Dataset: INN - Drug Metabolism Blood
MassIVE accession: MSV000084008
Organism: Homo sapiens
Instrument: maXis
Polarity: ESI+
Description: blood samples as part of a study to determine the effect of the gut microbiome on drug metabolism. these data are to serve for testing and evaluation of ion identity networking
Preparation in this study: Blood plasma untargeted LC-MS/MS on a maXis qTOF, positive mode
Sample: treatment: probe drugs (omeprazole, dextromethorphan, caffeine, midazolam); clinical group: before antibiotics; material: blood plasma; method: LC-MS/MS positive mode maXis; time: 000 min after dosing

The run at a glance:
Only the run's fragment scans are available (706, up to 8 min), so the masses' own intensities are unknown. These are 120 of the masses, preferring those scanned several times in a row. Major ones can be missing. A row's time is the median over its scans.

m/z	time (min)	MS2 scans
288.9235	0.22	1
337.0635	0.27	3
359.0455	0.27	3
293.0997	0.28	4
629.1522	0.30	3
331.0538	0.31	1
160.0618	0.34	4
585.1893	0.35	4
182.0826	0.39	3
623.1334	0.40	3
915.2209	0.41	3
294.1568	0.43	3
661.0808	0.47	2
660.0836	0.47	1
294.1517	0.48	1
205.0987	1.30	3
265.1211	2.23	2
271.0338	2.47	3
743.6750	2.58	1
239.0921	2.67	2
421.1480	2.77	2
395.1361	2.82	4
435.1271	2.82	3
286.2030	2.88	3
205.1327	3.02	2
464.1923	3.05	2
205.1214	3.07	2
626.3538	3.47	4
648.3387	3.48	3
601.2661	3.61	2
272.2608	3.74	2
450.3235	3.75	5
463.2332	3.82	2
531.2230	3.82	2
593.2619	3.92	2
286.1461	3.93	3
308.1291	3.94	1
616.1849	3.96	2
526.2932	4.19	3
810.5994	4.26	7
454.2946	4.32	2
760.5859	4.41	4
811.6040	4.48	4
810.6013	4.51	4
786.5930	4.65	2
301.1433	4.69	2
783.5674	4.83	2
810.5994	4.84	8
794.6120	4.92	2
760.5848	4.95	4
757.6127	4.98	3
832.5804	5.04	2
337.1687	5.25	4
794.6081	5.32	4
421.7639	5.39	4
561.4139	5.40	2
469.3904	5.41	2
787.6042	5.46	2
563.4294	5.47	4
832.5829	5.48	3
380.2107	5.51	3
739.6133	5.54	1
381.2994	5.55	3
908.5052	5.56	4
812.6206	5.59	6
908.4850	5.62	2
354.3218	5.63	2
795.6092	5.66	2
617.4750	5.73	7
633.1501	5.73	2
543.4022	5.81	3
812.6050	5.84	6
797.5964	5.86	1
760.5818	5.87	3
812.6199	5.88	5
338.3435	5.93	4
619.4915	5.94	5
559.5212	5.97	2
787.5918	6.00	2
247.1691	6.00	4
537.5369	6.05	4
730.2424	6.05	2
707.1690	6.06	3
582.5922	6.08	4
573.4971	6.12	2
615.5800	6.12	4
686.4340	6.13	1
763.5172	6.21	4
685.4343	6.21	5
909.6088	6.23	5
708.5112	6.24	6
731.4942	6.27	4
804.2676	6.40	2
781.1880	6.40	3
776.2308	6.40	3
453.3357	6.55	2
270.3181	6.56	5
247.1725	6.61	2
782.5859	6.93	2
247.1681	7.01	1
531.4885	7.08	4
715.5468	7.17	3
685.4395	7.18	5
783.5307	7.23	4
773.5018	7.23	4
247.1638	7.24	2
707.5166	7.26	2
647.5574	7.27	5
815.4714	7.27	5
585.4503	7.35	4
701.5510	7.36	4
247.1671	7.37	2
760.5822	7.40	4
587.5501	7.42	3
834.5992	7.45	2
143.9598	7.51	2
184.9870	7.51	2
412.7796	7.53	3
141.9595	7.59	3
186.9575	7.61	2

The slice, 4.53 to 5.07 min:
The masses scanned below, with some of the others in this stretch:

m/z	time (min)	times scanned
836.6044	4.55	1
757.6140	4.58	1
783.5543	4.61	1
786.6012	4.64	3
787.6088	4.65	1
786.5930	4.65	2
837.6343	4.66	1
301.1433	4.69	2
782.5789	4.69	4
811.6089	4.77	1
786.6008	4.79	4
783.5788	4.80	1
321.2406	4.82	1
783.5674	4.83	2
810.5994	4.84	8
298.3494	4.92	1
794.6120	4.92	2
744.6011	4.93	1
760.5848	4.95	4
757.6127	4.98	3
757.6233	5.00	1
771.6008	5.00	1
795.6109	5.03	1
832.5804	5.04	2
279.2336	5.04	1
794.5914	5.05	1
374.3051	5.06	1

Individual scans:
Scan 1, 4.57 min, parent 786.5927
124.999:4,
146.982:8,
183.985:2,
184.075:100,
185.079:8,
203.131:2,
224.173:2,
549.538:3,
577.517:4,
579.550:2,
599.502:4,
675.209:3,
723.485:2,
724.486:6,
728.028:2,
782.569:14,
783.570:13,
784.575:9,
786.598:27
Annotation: The ion is C44H85NO8P+. Estimated probability 0.90. Likely class: Glycerophospholipids. A better scan would help confirm this.
Peaks:
m/z 124.999 C2H6O4P+
m/z 146.982 C4H4O4P+
m/z 786.598 precursor

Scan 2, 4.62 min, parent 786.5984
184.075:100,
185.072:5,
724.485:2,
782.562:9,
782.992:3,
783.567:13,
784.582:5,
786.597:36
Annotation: Lipid: PC 36:2 (C44H84NO8P, [M+H]+).

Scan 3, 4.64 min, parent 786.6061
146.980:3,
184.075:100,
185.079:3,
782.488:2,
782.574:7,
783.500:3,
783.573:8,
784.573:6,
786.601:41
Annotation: The ion is C44H85NO8P+. Estimated probability 1.00. Likely class: Glycerophospholipids.

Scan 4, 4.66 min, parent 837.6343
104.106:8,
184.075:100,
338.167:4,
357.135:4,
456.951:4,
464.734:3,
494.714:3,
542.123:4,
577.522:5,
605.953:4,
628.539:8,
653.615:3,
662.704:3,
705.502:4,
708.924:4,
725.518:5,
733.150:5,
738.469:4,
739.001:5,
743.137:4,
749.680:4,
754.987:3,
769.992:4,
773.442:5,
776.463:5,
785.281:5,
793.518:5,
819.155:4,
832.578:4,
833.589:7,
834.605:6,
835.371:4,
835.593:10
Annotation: A weak lead: PC 36:1;O2, C44H86NO10P, [M+NH4]+. Estimated probability 0.58.
Peaks:
m/z 104.106 C5H14NO+
m/z 705.502 C38H74O9P+ loss of C6H16N2O

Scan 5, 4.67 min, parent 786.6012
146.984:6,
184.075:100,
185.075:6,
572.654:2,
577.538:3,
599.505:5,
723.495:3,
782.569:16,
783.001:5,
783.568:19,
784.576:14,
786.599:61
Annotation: The ion is C44H85NO8P+. Estimated probability 1.00. Likely class: Glycerophospholipids.
Peaks:
m/z 146.984 C4H4O4P+
m/z 786.599 precursor

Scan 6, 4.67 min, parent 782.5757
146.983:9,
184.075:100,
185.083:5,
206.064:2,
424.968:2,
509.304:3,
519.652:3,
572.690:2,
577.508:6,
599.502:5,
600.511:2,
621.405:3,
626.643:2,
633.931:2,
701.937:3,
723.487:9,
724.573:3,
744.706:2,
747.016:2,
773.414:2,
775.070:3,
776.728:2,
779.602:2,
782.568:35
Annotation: Probably PC 36:4, C44H80NO8P, as [M+H]+. Estimated probability 0.74.
Peaks:
m/z 146.983 C4H4O4P+
m/z 782.568 precursor

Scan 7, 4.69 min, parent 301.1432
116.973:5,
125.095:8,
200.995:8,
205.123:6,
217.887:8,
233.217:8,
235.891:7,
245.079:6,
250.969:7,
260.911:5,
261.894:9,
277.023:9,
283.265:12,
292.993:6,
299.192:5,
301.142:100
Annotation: Ion formula probably C16H22NaO4+. A better scan would help confirm this.

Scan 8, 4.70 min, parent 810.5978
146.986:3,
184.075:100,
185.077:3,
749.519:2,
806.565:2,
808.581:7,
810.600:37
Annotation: Ion C46H85NO8P+, likely [M+H]+ of C46H84NO8P; structure open. Estimated probability 0.92. Likely class: Glycerophospholipids.

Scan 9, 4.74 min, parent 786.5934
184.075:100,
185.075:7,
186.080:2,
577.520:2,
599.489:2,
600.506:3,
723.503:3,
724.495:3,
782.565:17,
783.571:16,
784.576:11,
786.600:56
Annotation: The ion is C44H85NO8P+. Estimated probability 0.95. Likely class: Glycerophospholipids. A better scan would help confirm this.

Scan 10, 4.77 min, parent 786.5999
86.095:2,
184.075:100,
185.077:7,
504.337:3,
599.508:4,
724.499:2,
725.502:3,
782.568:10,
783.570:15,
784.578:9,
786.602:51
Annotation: Fragments are those of a phosphatidylcholine. Mass fits PC 36:2, C44H84NO8P, as [M+H]+.

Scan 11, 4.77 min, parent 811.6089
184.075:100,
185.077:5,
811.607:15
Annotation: Ion formula probably C46H85NO8P+. The selected precursor is its M+1 isotope peak. Estimated probability 0.57.

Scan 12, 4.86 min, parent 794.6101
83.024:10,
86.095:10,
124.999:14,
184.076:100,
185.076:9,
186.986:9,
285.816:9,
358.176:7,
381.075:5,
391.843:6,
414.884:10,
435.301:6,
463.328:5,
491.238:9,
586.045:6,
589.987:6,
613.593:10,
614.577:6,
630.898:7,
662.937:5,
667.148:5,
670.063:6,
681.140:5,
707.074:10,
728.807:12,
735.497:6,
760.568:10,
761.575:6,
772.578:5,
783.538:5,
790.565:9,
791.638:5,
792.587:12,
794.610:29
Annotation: Ion C46H85NO7P+, likely [M+H]+ of C46H84NO7P; structure open. Estimated probability 0.82. Likely class: Glycerophospholipids.
Peaks:
m/z 86.095 C5H12N+
m/z 124.999 C2H6O4P+
m/z 184.076 C12H10NO+
m/z 613.593 C42H77O2+ loss of C4H8NO5P
m/z 760.568 C45H79NO6P+
m/z 794.610 precursor

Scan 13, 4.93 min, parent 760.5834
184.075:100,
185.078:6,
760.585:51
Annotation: Probably PC 34:1, C42H82NO8P, as [M+H]+. Estimated probability 0.87.

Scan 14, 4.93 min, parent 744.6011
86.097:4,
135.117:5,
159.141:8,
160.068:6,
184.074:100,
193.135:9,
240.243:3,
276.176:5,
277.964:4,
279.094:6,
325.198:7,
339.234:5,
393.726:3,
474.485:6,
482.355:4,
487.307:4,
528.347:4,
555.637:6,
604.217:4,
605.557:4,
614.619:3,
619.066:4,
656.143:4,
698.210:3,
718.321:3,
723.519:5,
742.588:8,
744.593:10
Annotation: A weak lead: SM 36:3;O2, C41H79N2O6P, [M+NH4]+. Estimated probability 0.58.
Peaks:
m/z 86.097 C5H12N+
m/z 135.117 C10H15+
m/z 276.176 C20H22N+
m/z 339.234 C23H31O2+

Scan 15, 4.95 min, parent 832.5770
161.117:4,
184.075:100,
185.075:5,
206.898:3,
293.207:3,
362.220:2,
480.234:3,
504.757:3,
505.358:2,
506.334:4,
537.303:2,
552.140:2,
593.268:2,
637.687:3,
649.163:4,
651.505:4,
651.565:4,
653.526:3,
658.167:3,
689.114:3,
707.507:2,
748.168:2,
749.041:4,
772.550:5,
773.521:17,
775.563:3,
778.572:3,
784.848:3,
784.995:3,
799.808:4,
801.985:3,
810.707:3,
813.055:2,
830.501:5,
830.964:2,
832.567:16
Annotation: Probably PC 40:7, C48H82NO8P, as [M+H]+. A better scan would help confirm this. Estimated probability 0.78.
Peaks:
m/z 773.521 C45H74O8P+ loss of C3H9N

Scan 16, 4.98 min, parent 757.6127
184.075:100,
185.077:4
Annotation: Ion C43H86N2O6P+, likely [M+H]+ of C43H85N2O6P; structure open. Estimated probability 0.91. Likely class: Sphingolipids. A better scan would help confirm this.

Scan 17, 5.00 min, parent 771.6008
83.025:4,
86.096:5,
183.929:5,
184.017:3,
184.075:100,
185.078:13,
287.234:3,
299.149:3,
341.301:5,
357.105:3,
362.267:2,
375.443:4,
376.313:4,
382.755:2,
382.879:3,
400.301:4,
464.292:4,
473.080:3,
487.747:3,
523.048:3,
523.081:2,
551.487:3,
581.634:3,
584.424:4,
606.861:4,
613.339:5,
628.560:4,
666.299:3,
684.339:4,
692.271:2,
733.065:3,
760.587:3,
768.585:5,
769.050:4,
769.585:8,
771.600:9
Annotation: Ion formula probably C43H84N2O7P+.
Peaks:
m/z 86.096 C5H12N+
m/z 771.600 precursor

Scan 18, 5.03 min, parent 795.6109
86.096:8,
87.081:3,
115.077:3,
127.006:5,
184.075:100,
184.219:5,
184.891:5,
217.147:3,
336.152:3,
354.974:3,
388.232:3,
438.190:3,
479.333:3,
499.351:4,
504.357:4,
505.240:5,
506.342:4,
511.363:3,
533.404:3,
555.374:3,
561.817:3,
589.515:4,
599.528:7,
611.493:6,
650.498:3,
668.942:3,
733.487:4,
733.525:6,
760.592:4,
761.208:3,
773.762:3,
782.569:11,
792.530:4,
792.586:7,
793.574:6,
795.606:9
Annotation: A weak lead: PC O-38:5, C46H84NO7P, [M+H]+. The selected precursor is its M+1 isotope peak. Estimated probability 0.61.

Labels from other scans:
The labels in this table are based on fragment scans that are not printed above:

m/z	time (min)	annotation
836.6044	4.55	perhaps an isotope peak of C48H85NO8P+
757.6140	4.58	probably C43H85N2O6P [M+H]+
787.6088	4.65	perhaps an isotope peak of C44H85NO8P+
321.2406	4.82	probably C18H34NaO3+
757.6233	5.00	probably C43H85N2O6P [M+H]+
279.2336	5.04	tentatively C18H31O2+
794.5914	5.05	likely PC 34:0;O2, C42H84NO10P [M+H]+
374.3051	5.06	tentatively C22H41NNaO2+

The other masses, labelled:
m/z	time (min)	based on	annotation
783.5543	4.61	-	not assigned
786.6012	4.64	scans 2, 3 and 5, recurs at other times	PC 36:2, C44H84NO8P [M+H]+ (perhaps background, or a peak's tail)
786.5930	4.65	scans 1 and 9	probably C44H85NO8P+
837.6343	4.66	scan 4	tentatively PC 36:1;O2, C44H86NO10P [M+NH4]+
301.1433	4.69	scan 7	tentatively C16H22NaO4+
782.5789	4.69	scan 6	likely PC 36:4, C44H80NO8P [M+H]+
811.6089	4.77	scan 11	perhaps an isotope peak of C46H85NO8P+
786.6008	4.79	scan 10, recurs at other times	PC 36:2, C44H84NO8P [M+H]+ (perhaps background, or a peak's tail)
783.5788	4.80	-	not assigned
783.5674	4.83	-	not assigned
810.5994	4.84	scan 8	probably C46H84NO8P [M+H]+
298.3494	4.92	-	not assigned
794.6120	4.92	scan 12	probably C46H84NO7P [M+H]+
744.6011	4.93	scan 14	tentatively SM 36:3;O2, C41H79N2O6P [M+NH4]+
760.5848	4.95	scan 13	likely PC 34:1, C42H82NO8P [M+H]+
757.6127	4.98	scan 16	probably C43H85N2O6P [M+H]+
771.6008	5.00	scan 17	tentatively C43H84N2O7P+
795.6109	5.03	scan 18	perhaps an isotope peak of C46H85NO7P+
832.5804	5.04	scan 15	likely PC 40:7, C48H82NO8P [M+H]+